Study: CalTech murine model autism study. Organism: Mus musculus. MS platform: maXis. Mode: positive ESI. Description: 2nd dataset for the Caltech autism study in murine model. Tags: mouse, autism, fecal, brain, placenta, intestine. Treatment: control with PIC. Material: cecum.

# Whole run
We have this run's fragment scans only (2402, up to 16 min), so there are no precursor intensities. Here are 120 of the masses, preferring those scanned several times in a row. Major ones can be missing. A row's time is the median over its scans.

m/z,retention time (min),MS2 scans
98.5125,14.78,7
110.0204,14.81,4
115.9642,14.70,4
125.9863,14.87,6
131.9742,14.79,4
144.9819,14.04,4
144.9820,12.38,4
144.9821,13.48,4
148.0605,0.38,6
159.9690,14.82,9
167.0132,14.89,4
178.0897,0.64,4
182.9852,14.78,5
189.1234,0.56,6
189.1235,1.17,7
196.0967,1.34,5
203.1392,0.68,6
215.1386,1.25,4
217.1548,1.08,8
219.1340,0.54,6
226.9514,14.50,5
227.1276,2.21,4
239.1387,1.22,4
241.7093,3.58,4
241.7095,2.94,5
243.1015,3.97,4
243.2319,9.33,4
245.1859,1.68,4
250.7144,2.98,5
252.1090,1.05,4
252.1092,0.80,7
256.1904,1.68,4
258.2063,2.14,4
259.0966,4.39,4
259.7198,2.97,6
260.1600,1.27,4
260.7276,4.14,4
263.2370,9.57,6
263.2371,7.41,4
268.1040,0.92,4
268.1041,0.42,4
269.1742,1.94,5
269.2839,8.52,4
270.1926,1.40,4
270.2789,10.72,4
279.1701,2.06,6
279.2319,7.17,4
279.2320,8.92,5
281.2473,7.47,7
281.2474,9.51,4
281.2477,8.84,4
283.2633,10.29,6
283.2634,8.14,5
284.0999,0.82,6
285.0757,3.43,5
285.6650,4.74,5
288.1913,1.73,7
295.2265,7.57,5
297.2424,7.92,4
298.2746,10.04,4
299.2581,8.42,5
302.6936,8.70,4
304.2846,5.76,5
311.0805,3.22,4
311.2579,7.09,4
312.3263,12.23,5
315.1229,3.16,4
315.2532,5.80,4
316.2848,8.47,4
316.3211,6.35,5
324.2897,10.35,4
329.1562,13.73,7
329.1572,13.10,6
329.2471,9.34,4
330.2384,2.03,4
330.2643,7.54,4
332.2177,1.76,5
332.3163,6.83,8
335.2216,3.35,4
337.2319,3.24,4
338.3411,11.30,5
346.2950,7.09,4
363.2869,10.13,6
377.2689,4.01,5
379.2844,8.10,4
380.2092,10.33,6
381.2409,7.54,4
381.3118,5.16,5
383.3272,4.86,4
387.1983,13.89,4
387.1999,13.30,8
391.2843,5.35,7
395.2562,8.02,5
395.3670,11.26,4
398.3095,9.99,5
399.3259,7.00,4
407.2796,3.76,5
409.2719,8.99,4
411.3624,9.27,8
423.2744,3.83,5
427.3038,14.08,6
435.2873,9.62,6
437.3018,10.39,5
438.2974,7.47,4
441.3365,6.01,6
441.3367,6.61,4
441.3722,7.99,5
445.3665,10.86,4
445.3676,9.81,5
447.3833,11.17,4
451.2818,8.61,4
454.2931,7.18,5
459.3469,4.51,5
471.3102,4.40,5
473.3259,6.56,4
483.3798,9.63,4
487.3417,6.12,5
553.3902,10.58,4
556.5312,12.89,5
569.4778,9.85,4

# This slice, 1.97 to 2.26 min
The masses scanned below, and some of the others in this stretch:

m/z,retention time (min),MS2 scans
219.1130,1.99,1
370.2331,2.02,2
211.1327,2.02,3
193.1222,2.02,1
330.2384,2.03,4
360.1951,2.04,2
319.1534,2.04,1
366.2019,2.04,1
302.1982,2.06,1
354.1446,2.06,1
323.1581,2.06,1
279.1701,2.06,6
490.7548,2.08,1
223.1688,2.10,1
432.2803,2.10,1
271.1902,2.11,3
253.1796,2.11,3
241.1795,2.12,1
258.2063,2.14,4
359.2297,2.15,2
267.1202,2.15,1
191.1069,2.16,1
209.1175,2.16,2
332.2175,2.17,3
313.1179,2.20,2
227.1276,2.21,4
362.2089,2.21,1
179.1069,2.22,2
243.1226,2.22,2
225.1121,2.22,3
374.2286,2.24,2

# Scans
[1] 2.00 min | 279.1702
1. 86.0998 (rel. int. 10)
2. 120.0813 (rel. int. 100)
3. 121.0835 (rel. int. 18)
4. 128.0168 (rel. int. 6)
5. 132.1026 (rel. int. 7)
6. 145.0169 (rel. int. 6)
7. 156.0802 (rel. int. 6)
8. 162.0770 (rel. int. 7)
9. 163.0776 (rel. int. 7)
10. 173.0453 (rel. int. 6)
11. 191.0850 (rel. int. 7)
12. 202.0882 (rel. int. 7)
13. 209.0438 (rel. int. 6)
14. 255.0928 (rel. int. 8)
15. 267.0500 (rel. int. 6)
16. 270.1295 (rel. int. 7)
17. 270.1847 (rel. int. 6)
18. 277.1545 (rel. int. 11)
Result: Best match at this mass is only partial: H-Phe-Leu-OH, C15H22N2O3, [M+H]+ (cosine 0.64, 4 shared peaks). Candidate ion formulas, none certain: C15H23N2O3+ 0.23. Fragments with one fitting formula: 132.1026 C6H14NO2+, 120.0813 C8H10N+. Commonly read as 120.0813 (phenylalanine immonium), though other structures fit.

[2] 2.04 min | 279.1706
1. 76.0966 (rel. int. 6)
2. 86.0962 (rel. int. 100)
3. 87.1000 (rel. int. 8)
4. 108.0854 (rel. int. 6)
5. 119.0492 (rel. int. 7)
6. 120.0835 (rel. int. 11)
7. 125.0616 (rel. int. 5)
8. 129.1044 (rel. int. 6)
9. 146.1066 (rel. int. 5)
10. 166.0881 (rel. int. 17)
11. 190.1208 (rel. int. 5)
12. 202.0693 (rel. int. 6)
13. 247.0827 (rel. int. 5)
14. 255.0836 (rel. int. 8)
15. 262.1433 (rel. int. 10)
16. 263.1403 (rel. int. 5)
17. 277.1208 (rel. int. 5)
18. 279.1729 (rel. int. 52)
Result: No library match. Candidate ion formulas, none certain: C15H23N2O3+ 0.52. Top candidate: [M+H]+ of C15H22N2O3. If C15H23N2O3+: fragments: 263.1403 C14H19N2O3+, 262.1433 C15H20NO3+, 119.0492 C8H7O+, 86.0962 C5H12N+.

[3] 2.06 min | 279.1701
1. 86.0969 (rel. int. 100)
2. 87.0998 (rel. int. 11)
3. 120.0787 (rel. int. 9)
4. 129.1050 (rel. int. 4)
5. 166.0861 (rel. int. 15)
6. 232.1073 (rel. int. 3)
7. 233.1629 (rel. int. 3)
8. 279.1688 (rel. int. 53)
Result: Likely H-Ile-Phe, CCC(C)C(N)C(=O)NC(Cc1ccccc1)C(=O)O or a close isomer (C15H22N2O3, [M+H]+). Likely class: Carboxylic acids and derivatives.
Fragment ions: 279.1688 precursor | 166.0861 C9H12NO2+ | 86.0969 C5H12N+
Possible structures for C15H22N2O3 [M+H]+ (probability): H-Ile-Phe, CCC(C)C(N)C(=O)NC(Cc1ccccc1)C(=O)O 0.34 | H-Leu-Phe-OH, CC(C)CC(N)C(=O)NC(Cc1ccccc1)C(=O)O 0.22 | not listed 0.44

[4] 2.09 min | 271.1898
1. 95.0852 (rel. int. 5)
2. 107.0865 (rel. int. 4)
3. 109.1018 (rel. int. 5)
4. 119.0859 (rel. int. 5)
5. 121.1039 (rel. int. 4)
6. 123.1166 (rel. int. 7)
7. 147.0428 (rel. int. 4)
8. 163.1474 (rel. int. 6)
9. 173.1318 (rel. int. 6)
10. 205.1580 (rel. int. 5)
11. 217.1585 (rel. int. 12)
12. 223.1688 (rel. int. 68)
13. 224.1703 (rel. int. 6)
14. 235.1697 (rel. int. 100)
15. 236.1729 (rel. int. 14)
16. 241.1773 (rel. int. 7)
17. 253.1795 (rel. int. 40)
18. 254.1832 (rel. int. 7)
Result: Ion C15H27O4+, likely [M+H]+ of C15H26O4; structure open.
Fragment ions: 253.1795 C15H25O3+ (H2O lost) | 235.1697 C15H23O2+ (2 H2O lost) | 223.1688 C14H23O2+ (CH4O2 lost) | 217.1585 C15H21O+ (3 H2O lost) | 205.1580 C14H21O+ | 173.1318 C13H17+ | 163.1474 C12H19+ | 123.1166 C9H15+ | 119.0859 C9H11+ | 109.1018 C8H13+ | 95.0852 C7H11+

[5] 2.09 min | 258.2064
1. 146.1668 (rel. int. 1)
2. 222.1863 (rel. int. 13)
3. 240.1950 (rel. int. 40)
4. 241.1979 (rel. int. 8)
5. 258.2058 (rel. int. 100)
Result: Ion C14H28NO3+, likely [M+H]+ of C14H27NO3; structure open. This scan alone may not settle the call.
Fragment ions: 258.2058 precursor | 240.1950 C14H26NO2+ (H2O lost) | 222.1863 C14H24NO+ (2 H2O lost)

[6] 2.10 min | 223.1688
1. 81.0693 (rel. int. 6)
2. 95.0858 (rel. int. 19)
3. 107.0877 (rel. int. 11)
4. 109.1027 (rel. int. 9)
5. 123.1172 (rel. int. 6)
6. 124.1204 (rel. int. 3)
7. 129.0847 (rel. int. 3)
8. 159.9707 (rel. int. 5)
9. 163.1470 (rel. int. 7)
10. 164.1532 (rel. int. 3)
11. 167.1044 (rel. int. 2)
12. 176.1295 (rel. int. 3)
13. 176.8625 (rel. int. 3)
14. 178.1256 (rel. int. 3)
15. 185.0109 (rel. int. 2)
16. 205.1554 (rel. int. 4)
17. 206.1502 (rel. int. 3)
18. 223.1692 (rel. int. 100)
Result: Ion formula C14H23O2+; adduct and structure open.

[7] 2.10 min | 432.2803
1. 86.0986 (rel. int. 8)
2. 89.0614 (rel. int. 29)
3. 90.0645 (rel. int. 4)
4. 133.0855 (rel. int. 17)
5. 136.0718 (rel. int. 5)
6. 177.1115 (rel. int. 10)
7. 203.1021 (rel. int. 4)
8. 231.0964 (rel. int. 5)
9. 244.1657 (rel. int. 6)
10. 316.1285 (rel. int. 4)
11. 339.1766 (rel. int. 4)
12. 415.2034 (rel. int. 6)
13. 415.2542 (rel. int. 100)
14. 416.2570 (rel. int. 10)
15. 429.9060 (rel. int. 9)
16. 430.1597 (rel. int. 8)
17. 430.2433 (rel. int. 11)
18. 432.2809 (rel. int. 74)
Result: [M+NH4]+ of C18H38O10, probably Nonaethylene glycol, OCCOCCOCCOCCOCCOCCOCCOCCOCCO. This scan alone may not settle the call.
Fragment ions: 432.2809 precursor | 415.2542 C18H39O10+ (NH3 lost) | 177.1115 C8H17O4+ from *CCOCCOCCOCCO | 133.0855 C6H13O3+ from *CCOCCOCCO
Possible structures for C18H38O10 [M+NH4]+ (probability): Nonaethylene glycol, OCCOCCOCCOCCOCCOCCOCCOCCOCCO 0.73 | not listed 0.27

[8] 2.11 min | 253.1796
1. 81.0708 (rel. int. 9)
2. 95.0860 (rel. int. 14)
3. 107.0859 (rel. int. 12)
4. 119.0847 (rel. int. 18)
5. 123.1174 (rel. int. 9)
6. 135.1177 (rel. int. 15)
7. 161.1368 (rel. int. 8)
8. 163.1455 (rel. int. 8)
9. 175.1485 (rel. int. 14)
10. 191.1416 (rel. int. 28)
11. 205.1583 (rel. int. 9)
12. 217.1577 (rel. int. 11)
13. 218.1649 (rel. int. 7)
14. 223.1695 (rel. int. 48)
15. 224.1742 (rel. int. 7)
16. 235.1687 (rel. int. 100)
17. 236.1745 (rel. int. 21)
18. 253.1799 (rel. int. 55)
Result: Elutes with scan 4, and the two masses fit one molecule, C15H26O4, as [M+H]+ there and [M+H-H2O]+ here. So this ion is probably C15H25O3+.
Fragment ions: 253.1799 precursor | 235.1687 C15H23O2+ (H2O lost) | 223.1695 C14H23O2+ (CH2O lost) | 217.1577 C15H21O+ (2 H2O lost) | 205.1583 C14H21O+ (CH4O2 lost) | 191.1416 C13H19O+ (C2H6O2 lost) | 175.1485 C13H19+ (C2H6O3 lost) | 135.1177 C10H15+ | 123.1174 C9H15+ | 119.0847 C9H11+ | 107.0859 C8H11+ | 95.0860 C7H11+ | 81.0708 C6H9+

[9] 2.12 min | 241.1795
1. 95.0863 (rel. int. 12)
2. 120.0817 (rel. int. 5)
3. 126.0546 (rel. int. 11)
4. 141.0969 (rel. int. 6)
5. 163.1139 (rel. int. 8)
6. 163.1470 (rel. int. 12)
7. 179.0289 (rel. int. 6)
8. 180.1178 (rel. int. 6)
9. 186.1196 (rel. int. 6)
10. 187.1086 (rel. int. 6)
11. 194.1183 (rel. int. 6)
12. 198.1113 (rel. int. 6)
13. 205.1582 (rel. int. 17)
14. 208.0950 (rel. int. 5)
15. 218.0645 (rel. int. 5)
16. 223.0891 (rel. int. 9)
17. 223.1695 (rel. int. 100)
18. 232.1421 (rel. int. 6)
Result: Ion C14H25O3+, likely [M+H]+ of C14H24O3; structure open.
Fragment ions: 223.1695 C14H23O2+ (H2O lost) | 205.1582 C14H21O+ (2 H2O lost) | 163.1470 C12H19+ (C2H6O3 lost) | 95.0863 C7H11+

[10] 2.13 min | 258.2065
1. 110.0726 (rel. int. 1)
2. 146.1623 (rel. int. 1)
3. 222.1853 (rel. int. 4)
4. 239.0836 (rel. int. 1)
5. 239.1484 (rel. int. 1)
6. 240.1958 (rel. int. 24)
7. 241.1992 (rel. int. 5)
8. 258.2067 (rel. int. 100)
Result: Ion C14H28NO3+, likely [M+H]+ of C14H27NO3; structure open. This scan alone may not settle the call.
Fragment ions: 258.2067 precursor | 240.1958 C14H26NO2+ (H2O lost) | 222.1853 C14H24NO+ (2 H2O lost)

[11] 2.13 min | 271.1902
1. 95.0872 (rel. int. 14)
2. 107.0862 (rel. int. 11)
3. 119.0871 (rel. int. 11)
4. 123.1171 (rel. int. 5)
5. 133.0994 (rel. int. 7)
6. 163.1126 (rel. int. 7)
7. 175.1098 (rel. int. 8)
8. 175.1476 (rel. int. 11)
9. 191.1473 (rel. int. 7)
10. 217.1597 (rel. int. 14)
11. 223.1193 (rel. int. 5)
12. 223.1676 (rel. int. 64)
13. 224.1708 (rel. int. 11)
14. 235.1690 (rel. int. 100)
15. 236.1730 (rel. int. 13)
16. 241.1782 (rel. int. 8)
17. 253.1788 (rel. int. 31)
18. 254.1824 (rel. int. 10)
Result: Ion C15H27O4+, likely [M+H]+ of C15H26O4; structure open.
Fragment ions: 253.1788 C15H25O3+ (H2O lost) | 241.1782 C14H25O3+ (CH2O lost) | 235.1690 C15H23O2+ (2 H2O lost) | 223.1676 C14H23O2+ (CH4O2 lost) | 217.1597 C15H21O+ (3 H2O lost) | 175.1476 C13H19+ | 123.1171 C9H15+ | 107.0862 C8H11+

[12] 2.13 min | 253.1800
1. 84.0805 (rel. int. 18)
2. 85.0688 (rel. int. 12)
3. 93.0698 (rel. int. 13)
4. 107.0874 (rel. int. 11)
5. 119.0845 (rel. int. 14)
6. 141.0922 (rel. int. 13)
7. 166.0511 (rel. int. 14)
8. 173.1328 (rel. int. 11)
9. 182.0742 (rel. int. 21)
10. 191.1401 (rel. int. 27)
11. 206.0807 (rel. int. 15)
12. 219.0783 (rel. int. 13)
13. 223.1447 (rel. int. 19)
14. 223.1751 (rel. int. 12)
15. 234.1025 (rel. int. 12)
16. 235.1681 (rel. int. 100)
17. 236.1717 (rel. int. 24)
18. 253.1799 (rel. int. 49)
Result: Comes out with scan 4, and the two masses fit one molecule, C15H26O4, as [M+H]+ there and [M+H-H2O]+ here. From this scan alone: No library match. No formula scored well. Precursor loses H2O to 235.1681. Fragments with one fitting formula: 141.0922 C8H13O2+, 93.0698 C7H9+.

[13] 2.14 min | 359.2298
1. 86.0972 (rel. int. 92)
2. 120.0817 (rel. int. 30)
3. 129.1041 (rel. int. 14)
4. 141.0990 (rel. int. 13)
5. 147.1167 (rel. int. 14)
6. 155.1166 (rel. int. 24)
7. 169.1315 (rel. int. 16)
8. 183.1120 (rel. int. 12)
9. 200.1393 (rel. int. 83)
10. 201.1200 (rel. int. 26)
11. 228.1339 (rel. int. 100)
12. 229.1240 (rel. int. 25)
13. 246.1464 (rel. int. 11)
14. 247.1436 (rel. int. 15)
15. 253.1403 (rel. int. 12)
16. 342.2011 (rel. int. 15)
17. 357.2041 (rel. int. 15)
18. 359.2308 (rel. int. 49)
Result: Ion C16H31N4O5+, likely [M+H]+ of C16H30N4O5; structure open. Likely class: Polypeptides. This scan alone may not settle the call.
Fragment ions: 359.2308 precursor | 342.2011 C16H28N3O5+ (NH3 lost) | 247.1436 C14H19N2O2+ | 228.1339 C10H18N3O3+ | 200.1393 C9H18N3O2+ | 183.1120 C9H15N2O2+ | 155.1166 C8H15N2O+ | 147.1167 C11H15+ | 120.0817 C8H10N+ | 86.0972 C5H12N+

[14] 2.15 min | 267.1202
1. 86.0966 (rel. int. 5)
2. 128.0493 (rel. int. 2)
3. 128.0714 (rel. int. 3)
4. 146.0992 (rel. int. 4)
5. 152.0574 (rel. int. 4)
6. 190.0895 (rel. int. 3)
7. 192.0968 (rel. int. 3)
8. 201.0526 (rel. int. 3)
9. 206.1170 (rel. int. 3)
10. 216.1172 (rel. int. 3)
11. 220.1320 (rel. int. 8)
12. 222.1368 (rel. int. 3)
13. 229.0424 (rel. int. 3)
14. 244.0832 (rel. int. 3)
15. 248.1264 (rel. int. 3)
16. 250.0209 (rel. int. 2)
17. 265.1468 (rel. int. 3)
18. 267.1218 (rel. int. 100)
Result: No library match. No formula scored well. Fragments with one fitting formula: 128.0714 C6H10NO2+, 128.0493 C9H6N+, 86.0966 C5H12N+. Commonly read as 86.0966 (leucine or isoleucine immonium), though other structures fit.

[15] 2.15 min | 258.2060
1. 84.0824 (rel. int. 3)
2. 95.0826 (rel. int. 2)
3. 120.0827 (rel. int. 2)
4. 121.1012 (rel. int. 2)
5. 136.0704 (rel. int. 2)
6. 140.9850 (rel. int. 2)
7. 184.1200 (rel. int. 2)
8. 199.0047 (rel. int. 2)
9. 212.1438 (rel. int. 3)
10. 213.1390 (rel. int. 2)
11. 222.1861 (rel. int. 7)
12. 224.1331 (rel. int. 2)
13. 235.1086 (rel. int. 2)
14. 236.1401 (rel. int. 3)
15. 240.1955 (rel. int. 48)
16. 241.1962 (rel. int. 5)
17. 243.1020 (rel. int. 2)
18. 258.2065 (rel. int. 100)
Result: Ion C14H28NO3+, likely [M+H]+ of C14H27NO3; structure open.
Fragment ions: 258.2065 precursor | 240.1955 C14H26NO2+ (H2O lost) | 222.1861 C14H24NO+ (2 H2O lost)

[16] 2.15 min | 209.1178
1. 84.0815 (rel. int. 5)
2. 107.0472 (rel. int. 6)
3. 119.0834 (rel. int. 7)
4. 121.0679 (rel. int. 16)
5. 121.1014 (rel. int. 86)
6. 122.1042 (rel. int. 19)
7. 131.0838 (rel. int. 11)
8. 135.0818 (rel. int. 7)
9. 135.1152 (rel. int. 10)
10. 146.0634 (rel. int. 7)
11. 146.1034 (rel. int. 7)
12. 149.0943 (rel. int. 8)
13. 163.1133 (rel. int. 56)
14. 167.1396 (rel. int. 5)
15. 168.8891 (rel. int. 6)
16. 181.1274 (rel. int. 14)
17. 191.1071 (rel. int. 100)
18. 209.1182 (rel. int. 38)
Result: Ion C12H17O3+, likely [M+H]+ of C12H16O3; structure open. This scan alone may not settle the call.
Fragment ions: 209.1182 precursor | 191.1071 C12H15O2+ (H2O lost) | 121.1014 C9H13+ (C3H4O3 lost)

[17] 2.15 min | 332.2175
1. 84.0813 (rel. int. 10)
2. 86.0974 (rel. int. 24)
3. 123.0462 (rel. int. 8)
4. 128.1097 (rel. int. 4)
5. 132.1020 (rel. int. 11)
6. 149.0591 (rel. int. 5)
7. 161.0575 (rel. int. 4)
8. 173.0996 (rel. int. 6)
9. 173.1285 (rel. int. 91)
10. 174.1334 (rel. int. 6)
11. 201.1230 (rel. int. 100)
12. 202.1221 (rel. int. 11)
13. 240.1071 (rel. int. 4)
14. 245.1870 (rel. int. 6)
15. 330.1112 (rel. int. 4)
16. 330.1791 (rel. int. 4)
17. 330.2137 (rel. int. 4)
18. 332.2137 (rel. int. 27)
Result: Ion C15H30N3O5+, likely [M+H]+ of C15H29N3O5; structure open. Likely class: Carboxylic acids and derivatives.
Fragment ions: 245.1870 C12H25N2O3+ (C3H5NO2 lost) | 202.1221 C13H16NO+ | 201.1230 C9H17N2O3+ | 173.1285 C8H17N2O2+ | 149.0591 C9H9O2+ | 132.1020 C6H14NO2+ | 86.0974 C5H12N+ | 84.0813 C5H10N+
Possible structures for C15H29N3O5 [M+H]+ (probability): Ser-Leu-Leu, CC(C)CC(NC(=O)C(CC(C)C)NC(=O)C(N)CO)C(=O)O 0.23 | Ser-Leu-Ile, CCC(C)C(NC(=O)C(CC(C)C)NC(=O)C(N)CO)C(=O)O 0.09 | Ser-Ile-Leu, CCC(C)C(NC(=O)C(N)CO)C(=O)NC(CC(C)C)C(=O)O 0.07 | Ser-Ile-Ile, CCC(C)C(NC(=O)C(NC(=O)C(N)CO)C(C)CC)C(=O)O 0.05 | not listed 0.56

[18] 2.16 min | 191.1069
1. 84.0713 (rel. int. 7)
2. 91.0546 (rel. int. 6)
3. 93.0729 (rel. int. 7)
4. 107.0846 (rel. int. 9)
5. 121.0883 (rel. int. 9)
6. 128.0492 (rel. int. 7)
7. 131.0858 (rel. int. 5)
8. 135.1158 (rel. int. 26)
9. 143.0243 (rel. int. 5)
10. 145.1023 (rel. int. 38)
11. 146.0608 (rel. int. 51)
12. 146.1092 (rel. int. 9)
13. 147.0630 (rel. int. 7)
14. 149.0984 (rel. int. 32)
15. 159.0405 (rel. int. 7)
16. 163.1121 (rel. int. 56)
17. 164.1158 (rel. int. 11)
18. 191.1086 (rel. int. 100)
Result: Comes out with scan 16, and together they fit one molecule, C12H16O3, as [M+H]+ there and [M+H-H2O]+ here. Going by this scan only: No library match. No formula scored well. Precursor loses CO to 163.1121, CH2O2 to 145.1023. Fragments with one fitting formula: 145.1023 C11H13+, 131.0858 C10H11+, 91.0546 C7H7+.

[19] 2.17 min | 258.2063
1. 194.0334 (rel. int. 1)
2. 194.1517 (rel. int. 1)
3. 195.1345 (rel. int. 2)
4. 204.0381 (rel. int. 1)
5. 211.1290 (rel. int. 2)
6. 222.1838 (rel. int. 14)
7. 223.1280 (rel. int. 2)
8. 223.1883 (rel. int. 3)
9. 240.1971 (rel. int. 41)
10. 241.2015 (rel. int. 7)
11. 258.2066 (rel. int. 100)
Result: Ion C14H28NO3+, likely [M+H]+ of C14H27NO3; structure open. This scan alone may not settle the call.
Fragment ions: 258.2066 precursor | 240.1971 C14H26NO2+ (H2O lost) | 222.1838 C14H24NO+ (2 H2O lost)

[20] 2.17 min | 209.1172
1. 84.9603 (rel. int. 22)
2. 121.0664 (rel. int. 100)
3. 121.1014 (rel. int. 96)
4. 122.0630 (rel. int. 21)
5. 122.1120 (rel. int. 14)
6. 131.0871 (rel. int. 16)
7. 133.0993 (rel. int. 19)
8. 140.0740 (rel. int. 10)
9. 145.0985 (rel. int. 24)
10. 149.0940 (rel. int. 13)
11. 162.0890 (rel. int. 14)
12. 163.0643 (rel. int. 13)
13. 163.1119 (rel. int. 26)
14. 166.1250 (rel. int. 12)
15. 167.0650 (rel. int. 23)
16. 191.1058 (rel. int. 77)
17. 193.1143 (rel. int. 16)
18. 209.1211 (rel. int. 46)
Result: Ion C12H17O3+, likely [M+H]+ of C12H16O3; structure open. Much of the strong signal is not assigned to this ion.

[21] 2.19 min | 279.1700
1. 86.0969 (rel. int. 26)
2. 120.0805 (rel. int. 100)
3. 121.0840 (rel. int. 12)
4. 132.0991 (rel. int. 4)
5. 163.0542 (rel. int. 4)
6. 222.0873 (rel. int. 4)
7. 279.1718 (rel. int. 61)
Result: [M+H]+ of C15H22N2O3; a weak lead is H-Phe-Leu-OH, CC(C)CC(NC(=O)C(N)Cc1ccccc1)C(=O)O or something close to it. Likely class: Carboxylic acids and derivatives.
Fragment ions: 279.1718 precursor | 120.0805 C8H10N+ | 86.0969 C5H12N+

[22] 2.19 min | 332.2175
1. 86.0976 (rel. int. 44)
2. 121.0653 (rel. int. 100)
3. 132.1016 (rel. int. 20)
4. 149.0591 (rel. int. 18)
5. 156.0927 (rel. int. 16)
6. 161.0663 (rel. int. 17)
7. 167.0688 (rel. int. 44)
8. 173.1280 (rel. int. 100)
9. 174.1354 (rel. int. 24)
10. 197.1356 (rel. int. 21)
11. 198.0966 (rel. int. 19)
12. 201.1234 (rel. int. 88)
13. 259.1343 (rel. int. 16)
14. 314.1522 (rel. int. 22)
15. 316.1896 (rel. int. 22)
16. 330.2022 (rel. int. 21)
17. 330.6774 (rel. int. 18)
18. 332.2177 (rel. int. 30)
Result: Ion C15H30N3O5+, likely [M+H]+ of C15H29N3O5; structure open. Likely class: Carboxylic acids and derivatives. This scan alone may not settle the call.
Fragment ions: 332.2177 precursor | 201.1234 C9H17N2O3+ | 173.1280 C8H17N2O2+ | 149.0591 C9H9O2+ | 132.1016 C6H14NO2+ | 121.0653 C8H9O+ | 86.0976 C5H12N+
Possible structures for C15H29N3O5 [M+H]+ (probability): Ser-Leu-Leu, CC(C)CC(NC(=O)C(CC(C)C)NC(=O)C(N)CO)C(=O)O 0.21 | Ser-Leu-Ile, CCC(C)C(NC(=O)C(CC(C)C)NC(=O)C(N)CO)C(=O)O 0.09 | Ser-Ile-Leu, CCC(C)C(NC(=O)C(N)CO)C(=O)NC(CC(C)C)C(=O)O 0.06 | Ser-Ile-Ile, CCC(C)C(NC(=O)C(NC(=O)C(N)CO)C(C)CC)C(=O)O 0.04 | not listed 0.60

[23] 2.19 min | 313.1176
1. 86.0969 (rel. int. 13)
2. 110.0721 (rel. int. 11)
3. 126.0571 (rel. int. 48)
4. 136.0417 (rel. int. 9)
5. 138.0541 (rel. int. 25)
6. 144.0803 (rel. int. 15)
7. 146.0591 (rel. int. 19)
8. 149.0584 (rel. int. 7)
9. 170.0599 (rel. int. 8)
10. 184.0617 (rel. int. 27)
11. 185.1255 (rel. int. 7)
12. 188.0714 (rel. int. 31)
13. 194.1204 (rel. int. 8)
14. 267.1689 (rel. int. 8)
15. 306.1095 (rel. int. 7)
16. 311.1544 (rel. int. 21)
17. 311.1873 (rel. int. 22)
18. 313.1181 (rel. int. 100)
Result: Ion formula probably C17H17N2O4+.

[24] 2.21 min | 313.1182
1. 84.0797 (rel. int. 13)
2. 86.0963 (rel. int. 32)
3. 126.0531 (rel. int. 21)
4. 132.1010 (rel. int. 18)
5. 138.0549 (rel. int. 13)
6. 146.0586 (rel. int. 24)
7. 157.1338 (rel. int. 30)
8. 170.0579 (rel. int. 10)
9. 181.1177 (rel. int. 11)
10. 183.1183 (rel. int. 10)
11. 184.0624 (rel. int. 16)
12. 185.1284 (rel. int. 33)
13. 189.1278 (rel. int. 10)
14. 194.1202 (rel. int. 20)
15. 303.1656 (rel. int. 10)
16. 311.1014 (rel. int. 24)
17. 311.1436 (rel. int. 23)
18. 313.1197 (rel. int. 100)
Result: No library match. No formula scored well. Fragments with one fitting formula: 86.0963 C5H12N+, 84.0797 C5H10N+. Commonly read as 86.0963 (leucine or isoleucine immonium), 84.0797 (lysine or pipecolate immonium), though other structures fit.

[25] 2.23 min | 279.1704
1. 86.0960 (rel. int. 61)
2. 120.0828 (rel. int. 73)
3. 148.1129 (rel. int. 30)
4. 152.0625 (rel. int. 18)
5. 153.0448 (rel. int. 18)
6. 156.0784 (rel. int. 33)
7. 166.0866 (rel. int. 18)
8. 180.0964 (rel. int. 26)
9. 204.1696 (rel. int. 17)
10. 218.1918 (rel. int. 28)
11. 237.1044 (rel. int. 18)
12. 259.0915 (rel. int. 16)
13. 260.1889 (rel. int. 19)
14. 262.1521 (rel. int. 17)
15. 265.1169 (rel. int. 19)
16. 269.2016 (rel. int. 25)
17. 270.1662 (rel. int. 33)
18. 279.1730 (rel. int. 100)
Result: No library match. No formula scored well. Fragments with one fitting formula: 148.1129 C10H14N+, 86.0960 C5H12N+. Commonly read as 86.0960 (leucine or isoleucine immonium), though other structures fit.

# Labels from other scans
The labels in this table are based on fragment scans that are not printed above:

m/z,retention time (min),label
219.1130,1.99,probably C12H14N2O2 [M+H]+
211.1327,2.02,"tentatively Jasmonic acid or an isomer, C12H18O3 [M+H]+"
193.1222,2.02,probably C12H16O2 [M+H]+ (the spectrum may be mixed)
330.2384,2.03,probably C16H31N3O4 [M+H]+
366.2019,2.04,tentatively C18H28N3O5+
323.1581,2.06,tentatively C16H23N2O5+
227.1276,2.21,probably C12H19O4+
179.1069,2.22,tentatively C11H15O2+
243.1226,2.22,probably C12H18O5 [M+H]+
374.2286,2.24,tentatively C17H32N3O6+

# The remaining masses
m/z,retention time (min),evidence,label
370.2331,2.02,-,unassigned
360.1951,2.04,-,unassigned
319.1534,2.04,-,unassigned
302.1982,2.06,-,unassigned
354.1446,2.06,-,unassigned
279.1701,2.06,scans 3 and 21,"likely H-Ile-Phe or an isomer, C15H22N2O3 [M+H]+"
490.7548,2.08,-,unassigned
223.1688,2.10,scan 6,probably C14H23O2+
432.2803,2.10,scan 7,"likely Nonaethylene glycol, C18H38O10 [M+NH4]+, usually a lab contaminant"
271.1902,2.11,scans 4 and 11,probably C15H26O4 [M+H]+
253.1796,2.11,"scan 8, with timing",probably [M+H-H2O]+ of the molecule that gives 271.1902 (C15H26O4)
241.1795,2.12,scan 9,probably C14H24O3 [M+H]+
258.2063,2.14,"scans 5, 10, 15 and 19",probably C14H27NO3 [M+H]+
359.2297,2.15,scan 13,probably C16H30N4O5 [M+H]+
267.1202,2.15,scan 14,unassigned
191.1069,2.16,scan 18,unassigned
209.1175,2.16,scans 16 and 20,probably C12H16O3 [M+H]+
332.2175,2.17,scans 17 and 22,probably C15H29N3O5 [M+H]+
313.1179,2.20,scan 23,tentatively C17H17N2O4+
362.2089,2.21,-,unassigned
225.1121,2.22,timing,probably [M+H-H2O]+ of the molecule that gives 243.1226 (C12H18O5)

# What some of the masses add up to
- At 2.11 min, 2 masses probably come from one molecule, C15H26O4: 271.1902 [M+H]+ and 253.1796 [M+H-H2O]+.
- At 2.22 min, 2 masses probably come from one molecule, C12H18O5: 243.1226 [M+H]+ and 225.1121 [M+H-H2O]+.